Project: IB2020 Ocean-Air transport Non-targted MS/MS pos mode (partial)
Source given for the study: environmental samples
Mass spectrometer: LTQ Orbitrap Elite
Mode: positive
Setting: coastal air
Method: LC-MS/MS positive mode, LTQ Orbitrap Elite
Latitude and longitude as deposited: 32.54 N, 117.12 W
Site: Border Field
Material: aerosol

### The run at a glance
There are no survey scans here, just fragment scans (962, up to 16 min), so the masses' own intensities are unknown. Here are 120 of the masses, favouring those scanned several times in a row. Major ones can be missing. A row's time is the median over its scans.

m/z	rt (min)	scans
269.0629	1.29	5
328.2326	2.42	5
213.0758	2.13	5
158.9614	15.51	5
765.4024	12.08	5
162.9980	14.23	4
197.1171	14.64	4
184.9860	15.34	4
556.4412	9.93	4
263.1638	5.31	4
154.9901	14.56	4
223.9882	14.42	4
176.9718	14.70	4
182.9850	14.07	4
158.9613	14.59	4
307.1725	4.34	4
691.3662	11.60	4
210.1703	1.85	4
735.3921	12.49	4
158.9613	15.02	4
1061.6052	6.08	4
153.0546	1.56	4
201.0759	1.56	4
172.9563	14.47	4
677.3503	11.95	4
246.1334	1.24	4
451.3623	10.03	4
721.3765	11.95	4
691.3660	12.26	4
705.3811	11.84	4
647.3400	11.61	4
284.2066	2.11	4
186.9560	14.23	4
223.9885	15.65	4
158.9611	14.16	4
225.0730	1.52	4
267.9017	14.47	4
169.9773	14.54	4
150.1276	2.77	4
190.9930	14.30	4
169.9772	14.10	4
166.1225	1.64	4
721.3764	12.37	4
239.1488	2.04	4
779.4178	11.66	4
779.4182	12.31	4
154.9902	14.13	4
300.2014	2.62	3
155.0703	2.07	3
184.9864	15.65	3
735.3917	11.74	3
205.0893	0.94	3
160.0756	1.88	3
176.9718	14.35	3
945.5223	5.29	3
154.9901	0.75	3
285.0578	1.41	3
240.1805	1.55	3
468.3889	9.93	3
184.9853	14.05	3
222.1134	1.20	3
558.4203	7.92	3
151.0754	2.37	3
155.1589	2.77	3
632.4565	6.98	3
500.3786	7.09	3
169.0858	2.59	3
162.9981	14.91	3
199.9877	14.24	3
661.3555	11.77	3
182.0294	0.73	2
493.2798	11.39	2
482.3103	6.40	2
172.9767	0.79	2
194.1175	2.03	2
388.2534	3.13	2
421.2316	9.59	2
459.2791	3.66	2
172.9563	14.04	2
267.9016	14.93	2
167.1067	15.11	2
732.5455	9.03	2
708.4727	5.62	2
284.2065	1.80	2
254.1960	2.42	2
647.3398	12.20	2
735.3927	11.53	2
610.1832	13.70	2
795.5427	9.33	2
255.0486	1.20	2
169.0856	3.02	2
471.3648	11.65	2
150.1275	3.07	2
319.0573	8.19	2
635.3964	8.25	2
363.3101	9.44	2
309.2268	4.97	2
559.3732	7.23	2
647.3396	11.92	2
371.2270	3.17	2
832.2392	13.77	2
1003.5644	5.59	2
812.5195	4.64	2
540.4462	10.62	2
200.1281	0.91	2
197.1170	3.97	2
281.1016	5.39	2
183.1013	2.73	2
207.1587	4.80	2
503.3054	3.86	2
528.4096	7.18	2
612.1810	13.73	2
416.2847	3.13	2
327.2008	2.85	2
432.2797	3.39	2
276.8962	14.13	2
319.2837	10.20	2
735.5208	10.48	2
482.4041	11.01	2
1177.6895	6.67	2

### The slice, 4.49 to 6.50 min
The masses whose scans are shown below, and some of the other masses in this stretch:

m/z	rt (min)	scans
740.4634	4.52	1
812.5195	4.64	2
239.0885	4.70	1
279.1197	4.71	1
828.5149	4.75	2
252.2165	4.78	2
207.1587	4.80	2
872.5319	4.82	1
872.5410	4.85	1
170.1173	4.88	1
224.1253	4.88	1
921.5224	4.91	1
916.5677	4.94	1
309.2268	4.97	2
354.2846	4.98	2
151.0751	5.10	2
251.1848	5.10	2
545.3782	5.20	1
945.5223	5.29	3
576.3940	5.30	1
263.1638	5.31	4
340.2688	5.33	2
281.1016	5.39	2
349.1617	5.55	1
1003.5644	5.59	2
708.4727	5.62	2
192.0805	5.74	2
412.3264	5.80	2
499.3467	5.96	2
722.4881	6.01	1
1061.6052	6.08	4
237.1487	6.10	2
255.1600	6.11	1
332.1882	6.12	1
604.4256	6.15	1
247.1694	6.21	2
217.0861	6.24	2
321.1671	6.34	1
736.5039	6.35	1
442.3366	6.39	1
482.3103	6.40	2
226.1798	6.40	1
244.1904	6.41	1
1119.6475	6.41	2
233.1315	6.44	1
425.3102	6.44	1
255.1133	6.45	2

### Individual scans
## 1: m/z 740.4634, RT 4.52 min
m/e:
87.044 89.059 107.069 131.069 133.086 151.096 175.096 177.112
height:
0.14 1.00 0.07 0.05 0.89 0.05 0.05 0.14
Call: Likely HO-PEG16-OH, OCCOCCOCCOCCOCCOCCOCCOCCOCCOCCOCCOCCOCCOCCOCCOCCO (C32H66O17, [M+NH4]+). Class: Organooxygen compounds.
Ranked candidates for C32H66O17 [M+NH4]+:
  HO-PEG16-OH, OCCOCCOCCOCCOCCOCCOCCOCCOCCOCCOCCOCCOCCOCCOCCOCCO (84%)
  something else (16%)

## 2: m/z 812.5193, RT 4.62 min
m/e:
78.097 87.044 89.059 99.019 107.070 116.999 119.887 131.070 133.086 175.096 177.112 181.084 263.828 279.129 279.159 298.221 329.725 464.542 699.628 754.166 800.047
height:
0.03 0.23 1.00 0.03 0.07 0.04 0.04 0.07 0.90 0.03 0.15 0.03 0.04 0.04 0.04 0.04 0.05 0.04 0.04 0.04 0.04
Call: Ion C36H78NO18+, likely [M+NH4]+ of C36H74O18; structure open. Class: Organooxygen compounds.

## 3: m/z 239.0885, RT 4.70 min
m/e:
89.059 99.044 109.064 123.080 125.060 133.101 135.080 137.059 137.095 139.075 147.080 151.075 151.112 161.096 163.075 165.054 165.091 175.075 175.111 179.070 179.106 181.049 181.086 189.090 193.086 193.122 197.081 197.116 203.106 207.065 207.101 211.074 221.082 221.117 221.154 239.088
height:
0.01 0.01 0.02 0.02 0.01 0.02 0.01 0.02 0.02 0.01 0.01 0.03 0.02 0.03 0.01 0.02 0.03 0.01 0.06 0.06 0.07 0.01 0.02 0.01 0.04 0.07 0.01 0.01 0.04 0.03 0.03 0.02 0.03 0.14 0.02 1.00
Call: Ion formula probably C10H16NaO5+. This spectrum alone may not be enough to confirm it.

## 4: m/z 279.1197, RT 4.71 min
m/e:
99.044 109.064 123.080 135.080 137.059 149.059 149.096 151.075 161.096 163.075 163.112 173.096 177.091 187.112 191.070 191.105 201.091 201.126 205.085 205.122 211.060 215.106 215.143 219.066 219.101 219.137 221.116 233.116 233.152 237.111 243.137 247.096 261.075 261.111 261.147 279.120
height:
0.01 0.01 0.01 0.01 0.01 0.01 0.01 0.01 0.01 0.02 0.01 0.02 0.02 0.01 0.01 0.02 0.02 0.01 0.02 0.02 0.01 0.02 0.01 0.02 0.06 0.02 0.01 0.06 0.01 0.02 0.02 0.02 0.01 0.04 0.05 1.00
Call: Fragments with one fitting formula: 151.075 C9H11O2+, 149.096 C10H13O+, 135.080 C9H11O+, 123.080 C8H11O+, 109.064 C7H9O+. No confident formula. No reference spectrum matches.

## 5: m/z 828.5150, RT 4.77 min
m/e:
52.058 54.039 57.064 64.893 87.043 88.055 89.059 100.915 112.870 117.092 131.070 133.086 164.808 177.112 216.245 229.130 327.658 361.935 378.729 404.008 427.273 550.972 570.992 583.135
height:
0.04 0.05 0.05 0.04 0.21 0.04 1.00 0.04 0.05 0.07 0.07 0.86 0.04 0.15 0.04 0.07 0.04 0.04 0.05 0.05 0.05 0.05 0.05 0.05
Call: Fragments: 177.112 C8H17O4+, 133.086 C6H13O3+, 89.059 C4H9O2+, 87.043 C4H7O2+. [M+NH4]+ of C36H74O19; best candidate, uncertain: OCCOCCOCCOCCOCCOCCOCCOCCOCCOCCOCCOCCOCCOCCOCCOCCOCCOCCO. Class: Organooxygen compounds.
Ranked candidates for C36H74O19 [M+NH4]+:
  OCCOCCOCCOCCOCCOCCOCCOCCOCCOCCOCCOCCOCCOCCOCCOCCOCCOCCO (67%)
  something else (33%)

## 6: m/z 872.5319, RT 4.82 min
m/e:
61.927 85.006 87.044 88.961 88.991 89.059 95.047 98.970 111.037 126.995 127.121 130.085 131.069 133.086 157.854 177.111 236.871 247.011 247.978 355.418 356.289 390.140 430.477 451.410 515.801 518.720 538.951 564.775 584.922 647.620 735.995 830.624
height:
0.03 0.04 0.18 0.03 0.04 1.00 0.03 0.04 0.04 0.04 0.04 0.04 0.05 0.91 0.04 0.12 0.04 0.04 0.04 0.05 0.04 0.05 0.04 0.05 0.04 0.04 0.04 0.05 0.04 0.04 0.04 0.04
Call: Fragments with one fitting formula: 133.086 C6H13O3+, 89.059 C4H9O2+, 87.044 C4H7O2+. No confident formula. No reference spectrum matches.

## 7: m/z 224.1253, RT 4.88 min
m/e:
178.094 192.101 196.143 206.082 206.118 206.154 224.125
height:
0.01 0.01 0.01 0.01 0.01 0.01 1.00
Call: Ion formula C10H19NNaO3+; adduct and structure open. Another ion of the same compound would help confirm this.

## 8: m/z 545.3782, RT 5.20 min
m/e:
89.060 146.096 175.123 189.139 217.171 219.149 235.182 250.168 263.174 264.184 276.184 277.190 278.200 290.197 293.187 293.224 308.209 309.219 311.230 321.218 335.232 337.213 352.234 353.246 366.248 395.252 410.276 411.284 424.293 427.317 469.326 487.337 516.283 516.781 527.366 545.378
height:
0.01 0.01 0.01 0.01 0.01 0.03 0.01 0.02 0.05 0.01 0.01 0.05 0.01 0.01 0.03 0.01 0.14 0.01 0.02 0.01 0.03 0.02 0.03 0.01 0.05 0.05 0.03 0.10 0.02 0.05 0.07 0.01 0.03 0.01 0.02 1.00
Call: Fragments with one fitting formula: 146.096 C10H12N+, 89.060 C4H9O2+. No confident formula. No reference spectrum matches.

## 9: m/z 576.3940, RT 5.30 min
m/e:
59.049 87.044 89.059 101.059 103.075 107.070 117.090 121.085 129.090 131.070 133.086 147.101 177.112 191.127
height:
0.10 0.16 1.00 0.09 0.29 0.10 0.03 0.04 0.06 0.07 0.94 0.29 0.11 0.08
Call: Ion C26H58NO12+, likely [M+NH4]+ of C26H54O12; structure open. Class: Organooxygen compounds. This scan alone may not settle the call.
Ranked candidates for C26H54O12 [M+NH4]+:
  COCCOCCOCCOCCOCCOCCOCCOCCOCCOCCOCCOC(C)C (14%)
  CCCCOCCOCCOCCOCCOCCOCCOCCOCCOCCOCCOCCO (7%)
  something else (79%)

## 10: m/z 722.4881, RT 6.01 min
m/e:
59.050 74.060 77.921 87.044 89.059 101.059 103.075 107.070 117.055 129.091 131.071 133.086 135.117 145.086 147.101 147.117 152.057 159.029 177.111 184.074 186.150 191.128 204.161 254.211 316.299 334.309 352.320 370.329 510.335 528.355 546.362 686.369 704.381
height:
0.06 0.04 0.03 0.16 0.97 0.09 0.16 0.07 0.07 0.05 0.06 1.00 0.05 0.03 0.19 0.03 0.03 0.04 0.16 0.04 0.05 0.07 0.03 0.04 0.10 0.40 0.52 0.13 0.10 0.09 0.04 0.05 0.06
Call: Fragments with one fitting formula: 147.101 C7H15O3+, 133.086 C6H13O3+, 103.075 C5H11O2+, 89.059 C4H9O2+, 87.044 C4H7O2+. No confident formula. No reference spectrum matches.

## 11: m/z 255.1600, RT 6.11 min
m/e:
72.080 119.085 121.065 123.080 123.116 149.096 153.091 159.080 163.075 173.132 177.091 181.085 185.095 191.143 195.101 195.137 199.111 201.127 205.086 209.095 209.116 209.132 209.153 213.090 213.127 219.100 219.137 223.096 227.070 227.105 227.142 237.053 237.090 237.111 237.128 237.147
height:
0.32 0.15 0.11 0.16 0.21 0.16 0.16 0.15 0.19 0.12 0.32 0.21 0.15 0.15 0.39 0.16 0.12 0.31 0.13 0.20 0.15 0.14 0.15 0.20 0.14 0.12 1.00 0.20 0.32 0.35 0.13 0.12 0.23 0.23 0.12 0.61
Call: Precursor loses CH2O2 to 209.153, CH2O2 + H2O to 191.143. Ion C14H23O4+, likely [M+H]+ of C14H22O4; structure open.

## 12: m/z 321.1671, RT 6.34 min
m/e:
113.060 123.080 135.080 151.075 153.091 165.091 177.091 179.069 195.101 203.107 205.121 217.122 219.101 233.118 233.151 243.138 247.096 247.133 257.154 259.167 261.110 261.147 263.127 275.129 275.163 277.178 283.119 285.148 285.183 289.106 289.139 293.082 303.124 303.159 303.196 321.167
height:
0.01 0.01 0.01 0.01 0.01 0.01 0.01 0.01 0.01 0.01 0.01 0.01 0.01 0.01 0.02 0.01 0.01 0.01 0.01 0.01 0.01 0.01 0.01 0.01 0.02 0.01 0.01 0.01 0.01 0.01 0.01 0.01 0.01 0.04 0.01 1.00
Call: Precursor loses CO2 to 277.178. Ion C16H26NaO5+, likely [M+Na]+ of C16H26O5; structure open.

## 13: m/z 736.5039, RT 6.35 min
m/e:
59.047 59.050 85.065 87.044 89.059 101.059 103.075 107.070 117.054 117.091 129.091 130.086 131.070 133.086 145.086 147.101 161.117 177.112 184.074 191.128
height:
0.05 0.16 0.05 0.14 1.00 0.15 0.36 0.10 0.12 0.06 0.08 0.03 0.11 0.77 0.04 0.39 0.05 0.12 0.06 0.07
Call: Fragments with one fitting formula: 147.101 C7H15O3+, 133.086 C6H13O3+, 103.075 C5H11O2+, 101.059 C5H9O2+, 89.059 C4H9O2+. No confident formula. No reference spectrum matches.

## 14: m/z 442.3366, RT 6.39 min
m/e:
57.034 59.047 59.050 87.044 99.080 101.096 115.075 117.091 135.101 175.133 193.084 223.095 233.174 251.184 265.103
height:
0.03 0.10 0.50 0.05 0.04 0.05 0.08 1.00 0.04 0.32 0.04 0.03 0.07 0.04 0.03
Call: Fragments: 117.091 C6H13O2+, 59.050 C3H7O+. [M+NH4]+ of C21H44O8; probably PPG (7), CC(O)COC(C)COC(C)COC(C)COC(C)COC(C)COC(C)CO or a near isomer. Class: Organooxygen compounds.
Ranked candidates for C21H44O8 [M+NH4]+:
  PPG (7), CC(O)COC(C)COC(C)COC(C)COC(C)COC(C)COC(C)CO (49%)
  CC(O)COCC(C)OCC(C)OCC(C)OCC(C)OCC(C)OCC(C)O (6%)
  something else (45%)

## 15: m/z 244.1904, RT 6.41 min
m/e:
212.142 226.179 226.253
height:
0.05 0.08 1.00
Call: Ion formula C13H26NO3+; adduct and structure open. This scan alone may not settle the call.

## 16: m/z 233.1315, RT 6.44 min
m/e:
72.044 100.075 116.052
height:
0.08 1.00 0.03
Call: Ranked ion formulas (unconfirmed): C10H21N2O2S+, score 0.80. Top candidate: [M+H]+ of C10H20N2O2S. If C10H21N2O2S+: fragment formulas: 100.075 C5H10NO+, 72.044 C3H6NO+. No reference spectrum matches.

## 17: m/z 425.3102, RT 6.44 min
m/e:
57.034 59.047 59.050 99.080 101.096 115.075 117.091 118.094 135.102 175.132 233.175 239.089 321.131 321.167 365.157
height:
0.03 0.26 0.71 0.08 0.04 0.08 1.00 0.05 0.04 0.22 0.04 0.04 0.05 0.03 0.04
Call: Appears at about the same time as scan 14, and together they fit one molecule, C21H44O8, as [M+NH4]+ there and [M+H]+ here. [M+H]+ of C21H44O8; best candidate, uncertain: PPG (7), CC(O)COC(C)COC(C)COC(C)COC(C)COC(C)COC(C)CO. Class: Organooxygen compounds.
Ranked candidates for C21H44O8 [M+H]+:
  PPG (7), CC(O)COC(C)COC(C)COC(C)COC(C)COC(C)COC(C)CO (66%)
  something else (34%)

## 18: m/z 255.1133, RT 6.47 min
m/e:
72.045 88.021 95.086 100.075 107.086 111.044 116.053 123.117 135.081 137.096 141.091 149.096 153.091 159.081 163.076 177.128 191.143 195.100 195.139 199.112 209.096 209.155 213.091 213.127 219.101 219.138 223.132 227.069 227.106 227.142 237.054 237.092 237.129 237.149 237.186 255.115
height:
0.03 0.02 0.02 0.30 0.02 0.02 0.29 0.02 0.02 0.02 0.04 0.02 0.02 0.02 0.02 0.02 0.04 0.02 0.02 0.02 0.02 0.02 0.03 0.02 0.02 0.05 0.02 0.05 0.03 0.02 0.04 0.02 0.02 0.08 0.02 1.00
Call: Precursor loses HCl to 219.138. Fragments with one fitting formula: 153.091 C9H13O2+, 141.091 C8H13O2+, 135.081 C9H11O+, 111.044 C6H7O2+, 100.075 C5H10NO+. No confident formula. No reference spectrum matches.

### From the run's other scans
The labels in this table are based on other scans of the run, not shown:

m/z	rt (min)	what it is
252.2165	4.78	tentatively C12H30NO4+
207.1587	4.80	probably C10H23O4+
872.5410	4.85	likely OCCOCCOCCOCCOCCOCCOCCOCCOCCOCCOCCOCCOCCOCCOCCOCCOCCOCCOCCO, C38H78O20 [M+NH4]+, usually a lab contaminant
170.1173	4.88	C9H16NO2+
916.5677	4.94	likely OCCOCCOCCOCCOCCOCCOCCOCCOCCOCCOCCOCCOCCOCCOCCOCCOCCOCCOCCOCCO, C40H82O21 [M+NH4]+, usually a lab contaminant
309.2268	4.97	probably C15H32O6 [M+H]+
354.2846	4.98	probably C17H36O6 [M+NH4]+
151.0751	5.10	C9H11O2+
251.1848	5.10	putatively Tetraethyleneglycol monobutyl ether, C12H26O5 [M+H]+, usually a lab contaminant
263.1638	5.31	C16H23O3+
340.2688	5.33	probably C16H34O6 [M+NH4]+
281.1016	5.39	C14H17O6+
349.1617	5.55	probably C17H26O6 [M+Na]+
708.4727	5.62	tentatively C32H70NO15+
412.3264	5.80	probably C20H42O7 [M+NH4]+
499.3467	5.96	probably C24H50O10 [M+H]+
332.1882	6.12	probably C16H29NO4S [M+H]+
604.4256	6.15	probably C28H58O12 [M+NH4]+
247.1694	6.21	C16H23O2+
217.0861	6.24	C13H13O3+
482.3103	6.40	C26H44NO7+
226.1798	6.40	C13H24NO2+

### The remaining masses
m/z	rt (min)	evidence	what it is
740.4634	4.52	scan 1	likely HO-PEG16-OH, C32H66O17 [M+NH4]+, usually a lab contaminant
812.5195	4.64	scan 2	probably C36H74O18 [M+NH4]+, in a PEG-type series, so probably a contaminant
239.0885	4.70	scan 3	tentatively C10H16NaO5+
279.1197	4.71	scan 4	unknown
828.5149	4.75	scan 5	tentatively OCCOCCOCCOCCOCCOCCOCCOCCOCCOCCOCCOCCOCCOCCOCCOCCOCCOCCO, C36H74O19 [M+NH4]+, usually a lab contaminant
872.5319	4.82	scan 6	unknown
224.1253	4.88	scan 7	probably C10H19NNaO3+
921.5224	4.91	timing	probably [M+Na]+ of the molecule that gives 916.5677 (C40H82O21), usually a lab contaminant
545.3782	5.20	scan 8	unknown
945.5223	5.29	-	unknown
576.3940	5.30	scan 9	probably C26H54O12 [M+NH4]+
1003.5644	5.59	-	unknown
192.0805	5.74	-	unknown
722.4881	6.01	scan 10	unknown
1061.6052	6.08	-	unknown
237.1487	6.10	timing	probably [M+H-H2O]+ of the molecule that gives 255.1600 (C14H22O4)
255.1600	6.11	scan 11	probably C14H22O4 [M+H]+
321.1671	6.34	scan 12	probably C16H26O5 [M+Na]+
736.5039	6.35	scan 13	unknown
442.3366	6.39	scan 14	likely PPG (7) or an isomer, C21H44O8 [M+NH4]+, usually a lab contaminant
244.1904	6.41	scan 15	probably C13H26NO3+
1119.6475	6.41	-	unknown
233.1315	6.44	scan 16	unknown
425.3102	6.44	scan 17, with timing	probably [M+H]+ of the molecule that gives 442.3366 (likely PPG (7) or an isomer), usually a lab contaminant
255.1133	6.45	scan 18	unknown

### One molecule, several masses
- At 4.94 min, 2 masses probably come from one molecule, likely OCCOCCOCCOCCOCCOCCOCCOCCOCCOCCOCCOCCOCCOCCOCCOCCOCCOCCOCCOCCO (C40H82O21), usually a lab contaminant: 916.5677 [M+NH4]+ and 921.5224 [M+Na]+.
- At 6.11 min, 2 masses probably come from one molecule, C14H22O4: 255.1600 [M+H]+ and 237.1487 [M+H-H2O]+.
- At 6.39 min, 2 masses probably come from one molecule, likely PPG (7) or an isomer (C21H44O8), usually a lab contaminant: 442.3366 [M+NH4]+ and 425.3102 [M+H]+.